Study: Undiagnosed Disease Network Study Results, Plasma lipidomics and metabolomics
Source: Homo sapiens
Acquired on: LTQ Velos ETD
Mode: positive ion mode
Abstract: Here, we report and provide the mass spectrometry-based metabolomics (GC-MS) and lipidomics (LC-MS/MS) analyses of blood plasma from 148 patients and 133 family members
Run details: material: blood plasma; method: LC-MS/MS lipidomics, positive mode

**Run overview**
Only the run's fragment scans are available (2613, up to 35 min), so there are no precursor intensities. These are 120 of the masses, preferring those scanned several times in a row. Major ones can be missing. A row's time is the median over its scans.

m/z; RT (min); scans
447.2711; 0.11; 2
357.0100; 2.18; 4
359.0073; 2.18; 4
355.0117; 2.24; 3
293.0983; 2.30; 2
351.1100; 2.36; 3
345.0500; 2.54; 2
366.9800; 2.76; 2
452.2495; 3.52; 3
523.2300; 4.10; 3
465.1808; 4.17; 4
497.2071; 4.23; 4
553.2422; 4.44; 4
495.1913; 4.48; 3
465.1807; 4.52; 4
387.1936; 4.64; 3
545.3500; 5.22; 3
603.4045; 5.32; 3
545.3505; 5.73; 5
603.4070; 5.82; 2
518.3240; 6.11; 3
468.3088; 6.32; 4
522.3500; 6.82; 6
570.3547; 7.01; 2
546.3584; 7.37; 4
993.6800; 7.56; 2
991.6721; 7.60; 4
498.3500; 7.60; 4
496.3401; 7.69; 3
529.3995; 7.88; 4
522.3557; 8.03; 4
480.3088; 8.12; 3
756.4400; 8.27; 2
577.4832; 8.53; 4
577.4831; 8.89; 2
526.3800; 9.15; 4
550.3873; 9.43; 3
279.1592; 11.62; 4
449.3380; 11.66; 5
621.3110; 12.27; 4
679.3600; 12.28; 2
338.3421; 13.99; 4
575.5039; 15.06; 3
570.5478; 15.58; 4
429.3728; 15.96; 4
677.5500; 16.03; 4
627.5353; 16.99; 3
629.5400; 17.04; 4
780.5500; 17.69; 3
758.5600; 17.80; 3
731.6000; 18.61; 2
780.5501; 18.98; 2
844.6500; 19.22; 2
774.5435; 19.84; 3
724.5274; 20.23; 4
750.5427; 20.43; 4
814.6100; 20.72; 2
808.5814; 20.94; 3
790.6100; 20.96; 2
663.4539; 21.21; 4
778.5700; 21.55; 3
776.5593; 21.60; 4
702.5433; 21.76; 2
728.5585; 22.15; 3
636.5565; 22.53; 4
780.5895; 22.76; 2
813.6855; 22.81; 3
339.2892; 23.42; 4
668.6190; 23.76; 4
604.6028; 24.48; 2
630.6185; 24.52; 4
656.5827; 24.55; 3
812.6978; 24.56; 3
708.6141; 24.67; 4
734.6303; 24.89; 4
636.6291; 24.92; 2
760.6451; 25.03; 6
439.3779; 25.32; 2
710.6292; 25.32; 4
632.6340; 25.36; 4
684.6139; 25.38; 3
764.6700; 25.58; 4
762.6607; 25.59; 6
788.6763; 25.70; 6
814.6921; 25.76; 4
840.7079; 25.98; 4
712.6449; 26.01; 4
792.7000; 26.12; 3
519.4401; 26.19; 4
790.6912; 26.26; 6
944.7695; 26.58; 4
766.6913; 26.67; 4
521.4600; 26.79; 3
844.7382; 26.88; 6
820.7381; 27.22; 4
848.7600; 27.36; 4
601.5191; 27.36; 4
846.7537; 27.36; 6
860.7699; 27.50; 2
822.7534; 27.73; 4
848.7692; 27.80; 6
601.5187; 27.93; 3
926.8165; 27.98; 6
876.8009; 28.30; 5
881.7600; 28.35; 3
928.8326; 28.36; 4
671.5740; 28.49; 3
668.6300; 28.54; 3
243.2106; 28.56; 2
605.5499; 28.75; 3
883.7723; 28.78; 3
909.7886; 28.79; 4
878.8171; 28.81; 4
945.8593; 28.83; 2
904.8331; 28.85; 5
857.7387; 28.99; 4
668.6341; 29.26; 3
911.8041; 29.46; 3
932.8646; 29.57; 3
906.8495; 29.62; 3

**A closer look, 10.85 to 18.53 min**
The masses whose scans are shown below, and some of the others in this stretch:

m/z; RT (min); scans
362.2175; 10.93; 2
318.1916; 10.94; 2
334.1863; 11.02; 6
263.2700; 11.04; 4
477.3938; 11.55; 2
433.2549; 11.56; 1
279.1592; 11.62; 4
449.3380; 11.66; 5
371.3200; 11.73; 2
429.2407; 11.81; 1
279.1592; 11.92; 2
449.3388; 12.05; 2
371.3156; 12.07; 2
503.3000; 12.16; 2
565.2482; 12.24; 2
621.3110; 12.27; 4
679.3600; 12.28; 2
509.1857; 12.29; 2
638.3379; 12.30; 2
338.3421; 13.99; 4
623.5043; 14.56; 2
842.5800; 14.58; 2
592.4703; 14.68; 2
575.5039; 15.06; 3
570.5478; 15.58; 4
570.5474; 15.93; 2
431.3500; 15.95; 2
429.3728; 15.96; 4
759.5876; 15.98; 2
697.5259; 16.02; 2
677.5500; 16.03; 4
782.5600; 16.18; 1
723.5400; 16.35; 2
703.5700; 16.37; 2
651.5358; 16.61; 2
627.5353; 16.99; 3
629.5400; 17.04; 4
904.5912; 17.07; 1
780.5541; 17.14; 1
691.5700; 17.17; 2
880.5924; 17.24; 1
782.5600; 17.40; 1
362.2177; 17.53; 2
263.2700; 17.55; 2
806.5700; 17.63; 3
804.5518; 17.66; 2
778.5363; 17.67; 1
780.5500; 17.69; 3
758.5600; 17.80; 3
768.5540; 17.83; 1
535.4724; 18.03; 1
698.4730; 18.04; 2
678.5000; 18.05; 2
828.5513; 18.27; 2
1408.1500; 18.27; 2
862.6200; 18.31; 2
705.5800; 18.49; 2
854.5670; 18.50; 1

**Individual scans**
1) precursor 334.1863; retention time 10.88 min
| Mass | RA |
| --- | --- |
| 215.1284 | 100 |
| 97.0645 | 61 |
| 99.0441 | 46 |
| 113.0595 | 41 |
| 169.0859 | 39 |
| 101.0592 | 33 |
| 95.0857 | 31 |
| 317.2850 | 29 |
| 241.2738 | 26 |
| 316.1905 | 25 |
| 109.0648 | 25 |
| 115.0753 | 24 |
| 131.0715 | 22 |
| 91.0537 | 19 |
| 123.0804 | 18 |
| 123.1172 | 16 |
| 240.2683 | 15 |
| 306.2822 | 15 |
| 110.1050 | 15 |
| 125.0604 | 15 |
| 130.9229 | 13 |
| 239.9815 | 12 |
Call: Tentative composition C15H28NO7+. This spectrum alone may not be enough to confirm it. Confidence 0.82.
Fragment ions: m/z 91.0537 C7H7+; m/z 95.0857 C7H11+; m/z 97.0645 C6H9O+; m/z 99.0441 C5H7O2+; m/z 101.0592 C5H9O2+; m/z 109.0648 C7H9O+; m/z 113.0595 C6H9O2+; m/z 115.0753 C6H11O2+; m/z 123.0804 C8H11O+; m/z 123.1172 C9H15+; m/z 125.0604 C7H9O2+; m/z 169.0859 C9H13O3+; m/z 215.1284 C11H19O4+

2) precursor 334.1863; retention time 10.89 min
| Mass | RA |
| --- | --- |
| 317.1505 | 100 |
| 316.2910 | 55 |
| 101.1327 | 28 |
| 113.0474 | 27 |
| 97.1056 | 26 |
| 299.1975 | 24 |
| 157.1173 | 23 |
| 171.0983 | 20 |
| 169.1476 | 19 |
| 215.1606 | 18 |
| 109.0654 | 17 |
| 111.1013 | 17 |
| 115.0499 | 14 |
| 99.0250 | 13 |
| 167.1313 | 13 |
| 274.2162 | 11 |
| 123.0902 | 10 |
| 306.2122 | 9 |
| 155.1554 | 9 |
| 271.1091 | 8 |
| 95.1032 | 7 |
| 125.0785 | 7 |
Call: Low-mass fragments fit 115.0499 C4H7N2O2+, 109.0654 C7H9O+, 101.1327 C7H17+. No confident formula. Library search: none.

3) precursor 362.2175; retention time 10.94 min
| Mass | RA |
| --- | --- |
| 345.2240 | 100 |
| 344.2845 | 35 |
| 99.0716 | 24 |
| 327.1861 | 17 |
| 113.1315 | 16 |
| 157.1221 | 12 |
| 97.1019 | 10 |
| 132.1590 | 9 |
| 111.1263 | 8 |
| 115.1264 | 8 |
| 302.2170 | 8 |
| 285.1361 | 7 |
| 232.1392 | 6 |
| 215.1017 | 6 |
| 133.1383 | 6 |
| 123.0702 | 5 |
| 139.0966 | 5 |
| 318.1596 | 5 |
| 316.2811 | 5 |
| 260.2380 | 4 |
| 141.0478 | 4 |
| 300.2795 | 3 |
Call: Composition C17H32NO7+; not identified further. A better scan would help confirm this.

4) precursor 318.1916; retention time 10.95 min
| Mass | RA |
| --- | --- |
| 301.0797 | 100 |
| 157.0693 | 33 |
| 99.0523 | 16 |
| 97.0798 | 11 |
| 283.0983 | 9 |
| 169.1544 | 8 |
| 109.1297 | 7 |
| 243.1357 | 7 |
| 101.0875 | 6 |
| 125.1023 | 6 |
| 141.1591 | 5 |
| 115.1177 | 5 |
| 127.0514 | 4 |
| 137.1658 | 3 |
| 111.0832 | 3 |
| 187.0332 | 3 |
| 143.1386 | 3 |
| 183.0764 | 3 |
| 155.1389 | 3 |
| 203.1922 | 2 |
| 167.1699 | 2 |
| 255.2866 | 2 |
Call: Composition C15H28NO6+; not identified further. A better scan would help confirm this. Much of the strong signal is not assigned to this ion.

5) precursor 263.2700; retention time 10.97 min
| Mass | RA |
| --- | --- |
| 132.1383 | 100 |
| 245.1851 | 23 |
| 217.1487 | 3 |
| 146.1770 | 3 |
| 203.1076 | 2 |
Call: Tentative composition C14H35N2O2+. A better scan would help confirm this. Confidence 0.73.
Fragment ions: m/z 132.1383 C7H18NO+

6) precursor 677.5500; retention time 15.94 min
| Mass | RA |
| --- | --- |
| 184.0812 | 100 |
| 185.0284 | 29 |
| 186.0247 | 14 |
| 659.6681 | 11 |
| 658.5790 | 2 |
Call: Likely inorganic or metal-containing ion. A better scan would help confirm this. Confidence 0.78.

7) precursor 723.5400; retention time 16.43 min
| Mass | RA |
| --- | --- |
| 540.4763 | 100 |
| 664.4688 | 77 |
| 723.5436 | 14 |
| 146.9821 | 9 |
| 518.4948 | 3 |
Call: A weak lead: SM 34:2;O2, C39H77N2O6P, [M+Na]+. Confidence 0.55.
Fragment ions: m/z 146.9821 C2H5NaO4P+; m/z 664.4688 C36H68NNaO6P+ (loss of C3H9N); m/z 723.5436 C39H77N2NaO6P+ precursor

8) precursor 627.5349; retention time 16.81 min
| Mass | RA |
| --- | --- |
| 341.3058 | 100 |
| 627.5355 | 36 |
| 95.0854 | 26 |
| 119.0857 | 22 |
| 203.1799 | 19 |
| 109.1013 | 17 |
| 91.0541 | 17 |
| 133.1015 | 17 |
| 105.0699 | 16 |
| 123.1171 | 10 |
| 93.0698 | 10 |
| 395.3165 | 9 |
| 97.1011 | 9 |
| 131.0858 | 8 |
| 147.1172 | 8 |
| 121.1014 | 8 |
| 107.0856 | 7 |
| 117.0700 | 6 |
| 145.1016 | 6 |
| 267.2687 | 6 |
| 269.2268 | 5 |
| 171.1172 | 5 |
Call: Tentative composition C41H71O4+.
Fragment ions: m/z 91.0541 C7H7+; m/z 93.0698 C7H9+; m/z 95.0854 C7H11+; m/z 97.1011 C7H13+; m/z 105.0699 C8H9+; m/z 107.0856 C8H11+; m/z 109.1013 C8H13+; m/z 117.0700 C9H9+; m/z 119.0857 C9H11+; m/z 121.1014 C9H13+; m/z 123.1171 C9H15+; m/z 131.0858 C10H11+; m/z 133.1015 C10H13+; m/z 145.1016 C11H13+; m/z 147.1172 C11H15+; m/z 171.1172 C13H15+; m/z 203.1799 C15H23+; m/z 267.2687 C18H35O+; m/z 269.2268 C20H29+; m/z 341.3058 C21H41O3+; m/z 395.3165 C24H43O4+; m/z 627.5355 C41H71O4+ precursor

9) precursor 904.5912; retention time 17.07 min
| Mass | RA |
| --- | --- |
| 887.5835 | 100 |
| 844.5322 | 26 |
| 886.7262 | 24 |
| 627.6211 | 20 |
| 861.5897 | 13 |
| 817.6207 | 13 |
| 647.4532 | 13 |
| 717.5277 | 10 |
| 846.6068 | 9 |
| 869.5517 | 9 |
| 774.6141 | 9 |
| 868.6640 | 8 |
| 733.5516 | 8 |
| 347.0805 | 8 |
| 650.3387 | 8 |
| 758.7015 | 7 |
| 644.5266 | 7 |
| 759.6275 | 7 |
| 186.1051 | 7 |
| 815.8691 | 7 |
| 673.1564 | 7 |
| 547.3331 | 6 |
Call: Tentative composition C47H87NO13P+. A better scan would help confirm this.

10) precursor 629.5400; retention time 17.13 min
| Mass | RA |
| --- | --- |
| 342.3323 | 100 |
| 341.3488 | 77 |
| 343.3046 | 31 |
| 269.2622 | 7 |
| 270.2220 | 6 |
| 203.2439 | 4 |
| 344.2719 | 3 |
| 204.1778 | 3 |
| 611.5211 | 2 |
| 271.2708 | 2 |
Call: Tentative composition C41H71O4+. The selected precursor is its M+2 isotope peak.

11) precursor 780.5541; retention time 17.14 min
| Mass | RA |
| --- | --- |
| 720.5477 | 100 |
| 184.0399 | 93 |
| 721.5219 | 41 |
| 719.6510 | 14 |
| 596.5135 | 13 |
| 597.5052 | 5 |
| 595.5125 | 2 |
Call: Probably PC 36:5, C44H78NO8P, as [M+H]+. Confidence 0.82.
Fragment ions: m/z 184.0399 C11H6NO2+; m/z 596.5135 C40H68O3+•; m/z 597.5052 C43H65O+; m/z 720.5477 C43H77O6P+•

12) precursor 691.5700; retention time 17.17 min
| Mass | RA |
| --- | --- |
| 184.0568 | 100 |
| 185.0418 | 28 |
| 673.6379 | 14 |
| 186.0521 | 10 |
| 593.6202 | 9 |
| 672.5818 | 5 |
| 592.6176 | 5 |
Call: Tentative composition C38H80N2O6P+. A better scan would help confirm this. Much of the strong signal is not assigned to this ion.

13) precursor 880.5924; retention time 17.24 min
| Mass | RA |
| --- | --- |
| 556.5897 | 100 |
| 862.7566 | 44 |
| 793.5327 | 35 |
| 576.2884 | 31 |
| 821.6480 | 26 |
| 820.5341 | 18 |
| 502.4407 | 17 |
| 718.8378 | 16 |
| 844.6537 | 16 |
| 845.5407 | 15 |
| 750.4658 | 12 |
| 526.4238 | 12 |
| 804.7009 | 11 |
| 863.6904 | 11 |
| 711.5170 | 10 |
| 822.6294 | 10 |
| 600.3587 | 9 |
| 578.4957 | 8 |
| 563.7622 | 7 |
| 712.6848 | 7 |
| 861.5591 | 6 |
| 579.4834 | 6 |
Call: Tentative composition C45H87NO13P+. A better scan would help confirm this.

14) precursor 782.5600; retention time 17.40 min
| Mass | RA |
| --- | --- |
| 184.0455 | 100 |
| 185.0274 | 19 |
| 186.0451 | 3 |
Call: Tentative composition C44H79NO8P+. The selected precursor is its M+2 isotope peak.

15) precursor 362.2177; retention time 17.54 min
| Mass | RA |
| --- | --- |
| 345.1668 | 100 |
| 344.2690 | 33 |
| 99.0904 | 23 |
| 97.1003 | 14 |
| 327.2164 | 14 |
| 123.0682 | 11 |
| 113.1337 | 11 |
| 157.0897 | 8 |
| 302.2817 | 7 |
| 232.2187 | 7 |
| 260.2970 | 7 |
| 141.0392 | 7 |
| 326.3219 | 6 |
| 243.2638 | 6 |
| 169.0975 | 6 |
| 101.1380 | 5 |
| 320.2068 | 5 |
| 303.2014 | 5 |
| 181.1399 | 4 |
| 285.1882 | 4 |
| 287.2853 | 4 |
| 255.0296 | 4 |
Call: Composition C17H32NO7+; not identified further. A better scan would help confirm this.

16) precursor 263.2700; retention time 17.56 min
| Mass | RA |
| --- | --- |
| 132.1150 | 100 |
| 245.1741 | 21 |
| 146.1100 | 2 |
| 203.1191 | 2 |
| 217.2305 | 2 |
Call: Tentative composition C14H35N2O2+. A better scan would help confirm this. Confidence 0.73.

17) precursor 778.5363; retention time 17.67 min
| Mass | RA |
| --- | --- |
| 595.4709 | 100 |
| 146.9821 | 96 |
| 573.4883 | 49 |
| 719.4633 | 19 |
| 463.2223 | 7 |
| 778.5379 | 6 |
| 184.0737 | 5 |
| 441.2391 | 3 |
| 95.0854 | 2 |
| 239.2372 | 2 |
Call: Tentative composition C42H78NNaO8P+. Confidence 0.51. Likely class: Glycerophospholipids.
Fragment ions: m/z 146.9821 C2H5NaO4P+; m/z 463.2223 C23H37NaO6P+; m/z 719.4633 C39H69NaO8P+ (loss of C3H9N); m/z 778.5379 C42H78NNaO8P+ precursor

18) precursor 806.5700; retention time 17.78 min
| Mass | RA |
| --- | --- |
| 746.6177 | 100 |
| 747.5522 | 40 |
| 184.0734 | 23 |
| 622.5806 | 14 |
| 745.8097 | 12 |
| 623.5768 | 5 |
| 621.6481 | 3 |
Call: Composition C46H81NO8P+; not identified further. Much of the strong signal is not assigned to this ion.

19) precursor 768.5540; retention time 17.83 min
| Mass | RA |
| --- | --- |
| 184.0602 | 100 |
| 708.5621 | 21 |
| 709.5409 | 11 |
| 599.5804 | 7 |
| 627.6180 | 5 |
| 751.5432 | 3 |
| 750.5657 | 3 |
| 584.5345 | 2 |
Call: Tentative composition C43H79NO8P+.
Fragment ions: m/z 184.0602 C8H10NO4+; m/z 709.5409 C41H76NO6P+•

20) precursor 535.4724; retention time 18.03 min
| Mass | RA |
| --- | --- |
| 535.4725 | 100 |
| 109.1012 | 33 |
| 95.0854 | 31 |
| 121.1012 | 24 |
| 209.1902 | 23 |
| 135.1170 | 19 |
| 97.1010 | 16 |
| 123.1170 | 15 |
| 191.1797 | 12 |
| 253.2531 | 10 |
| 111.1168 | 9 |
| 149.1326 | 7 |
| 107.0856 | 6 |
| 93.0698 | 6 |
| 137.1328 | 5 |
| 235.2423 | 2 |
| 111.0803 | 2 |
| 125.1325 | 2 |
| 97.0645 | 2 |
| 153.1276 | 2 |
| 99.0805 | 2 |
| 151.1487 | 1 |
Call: Tentative composition C34H63O4+.
Fragment ions: m/z 93.0698 C7H9+; m/z 95.0854 C7H11+; m/z 97.0645 C6H9O+; m/z 97.1010 C7H13+; m/z 99.0805 C6H11O+; m/z 107.0856 C8H11+; m/z 109.1012 C8H13+; m/z 111.0803 C7H11O+; m/z 111.1168 C8H15+; m/z 121.1012 C9H13+; m/z 123.1170 C9H15+; m/z 125.1325 C9H17+; m/z 135.1170 C10H15+; m/z 137.1328 C10H17+; m/z 149.1326 C11H17+; m/z 151.1487 C11H19+; m/z 153.1276 C10H17O+; m/z 191.1797 C14H23+; m/z 209.1902 C14H25O+; m/z 235.2423 C17H31+; m/z 253.2531 C17H33O+; m/z 535.4725 C34H63O4+ precursor

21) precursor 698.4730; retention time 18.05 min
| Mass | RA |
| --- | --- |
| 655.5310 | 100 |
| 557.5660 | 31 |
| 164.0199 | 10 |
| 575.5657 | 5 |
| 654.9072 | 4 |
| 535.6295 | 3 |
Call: Composition C36H70NNaO8P+; not identified further. A better scan would help confirm this. Much of the strong signal is not assigned to this ion.

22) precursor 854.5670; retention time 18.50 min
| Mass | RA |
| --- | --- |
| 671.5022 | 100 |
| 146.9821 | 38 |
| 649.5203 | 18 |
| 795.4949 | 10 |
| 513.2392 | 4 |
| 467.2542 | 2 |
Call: Likely formula C48H82NO8P ([M+Na]+, ion C48H82NNaO8P+). Confidence 0.91. Likely class: Glycerophospholipids.
Fragment ions: m/z 146.9821 C2H5NaO4P+; m/z 513.2392 C27H39NaO6P+; m/z 795.4949 C45H73NaO8P+ (loss of C3H9N)

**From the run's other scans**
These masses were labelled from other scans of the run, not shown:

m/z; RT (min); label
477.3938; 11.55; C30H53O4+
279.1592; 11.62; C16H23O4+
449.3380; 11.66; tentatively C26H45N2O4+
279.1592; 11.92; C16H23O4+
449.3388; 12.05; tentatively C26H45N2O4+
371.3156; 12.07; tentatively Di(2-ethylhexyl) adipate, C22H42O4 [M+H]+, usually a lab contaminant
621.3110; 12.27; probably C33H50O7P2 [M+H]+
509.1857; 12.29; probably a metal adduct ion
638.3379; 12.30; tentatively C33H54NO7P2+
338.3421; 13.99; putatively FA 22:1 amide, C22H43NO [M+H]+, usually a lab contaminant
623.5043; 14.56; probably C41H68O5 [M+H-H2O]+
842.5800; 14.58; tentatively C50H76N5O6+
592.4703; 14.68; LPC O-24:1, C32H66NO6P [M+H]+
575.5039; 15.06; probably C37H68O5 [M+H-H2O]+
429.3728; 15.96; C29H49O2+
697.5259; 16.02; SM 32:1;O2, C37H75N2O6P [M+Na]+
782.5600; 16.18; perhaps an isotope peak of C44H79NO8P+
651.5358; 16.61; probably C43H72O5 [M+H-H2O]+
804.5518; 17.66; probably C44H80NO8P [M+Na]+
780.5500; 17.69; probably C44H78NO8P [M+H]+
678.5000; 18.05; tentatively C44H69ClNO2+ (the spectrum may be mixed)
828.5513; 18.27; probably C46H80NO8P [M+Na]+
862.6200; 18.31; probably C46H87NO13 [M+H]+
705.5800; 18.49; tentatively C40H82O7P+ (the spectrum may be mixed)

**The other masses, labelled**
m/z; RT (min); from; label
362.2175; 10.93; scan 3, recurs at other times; probably C17H32NO7+ (perhaps background, or a peak's tail)
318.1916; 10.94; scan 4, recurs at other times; probably C15H28NO6+ (the spectrum may be mixed) (perhaps background, or a peak's tail)
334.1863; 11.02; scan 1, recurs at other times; tentatively C15H28NO7+ (perhaps background, or a peak's tail)
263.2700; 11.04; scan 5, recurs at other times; tentatively C14H35N2O2+ (perhaps background, or a peak's tail)
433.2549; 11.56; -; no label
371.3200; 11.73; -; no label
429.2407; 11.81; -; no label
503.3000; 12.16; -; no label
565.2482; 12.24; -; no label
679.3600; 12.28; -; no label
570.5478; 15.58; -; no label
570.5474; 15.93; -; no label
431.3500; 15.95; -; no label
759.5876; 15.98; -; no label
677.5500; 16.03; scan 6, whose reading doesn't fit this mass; no label
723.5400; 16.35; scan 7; tentatively SM 34:2;O2, C39H77N2O6P [M+Na]+
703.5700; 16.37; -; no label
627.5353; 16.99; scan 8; tentatively C41H71O4+
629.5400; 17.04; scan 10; perhaps an isotope peak of C41H71O4+
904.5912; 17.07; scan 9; tentatively C47H87NO13P+
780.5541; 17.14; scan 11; likely PC 36:5, C44H78NO8P [M+H]+
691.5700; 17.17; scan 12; tentatively C38H80N2O6P+ (the spectrum may be mixed)
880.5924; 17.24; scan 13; tentatively C45H87NO13P+
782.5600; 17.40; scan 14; perhaps an isotope peak of C44H79NO8P+
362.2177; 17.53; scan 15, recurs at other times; probably C17H32NO7+ (perhaps background, or a peak's tail)
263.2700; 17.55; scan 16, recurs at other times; tentatively C14H35N2O2+ (perhaps background, or a peak's tail)
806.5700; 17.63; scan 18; probably C46H81NO8P+ (the spectrum may be mixed)
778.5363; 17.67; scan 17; tentatively C42H78NNaO8P+
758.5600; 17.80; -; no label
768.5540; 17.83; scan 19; tentatively C43H79NO8P+
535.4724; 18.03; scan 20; tentatively C34H63O4+
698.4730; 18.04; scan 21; probably C36H70NNaO8P+ (the spectrum may be mixed)
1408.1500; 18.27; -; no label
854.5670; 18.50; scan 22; probably C48H82NO8P [M+Na]+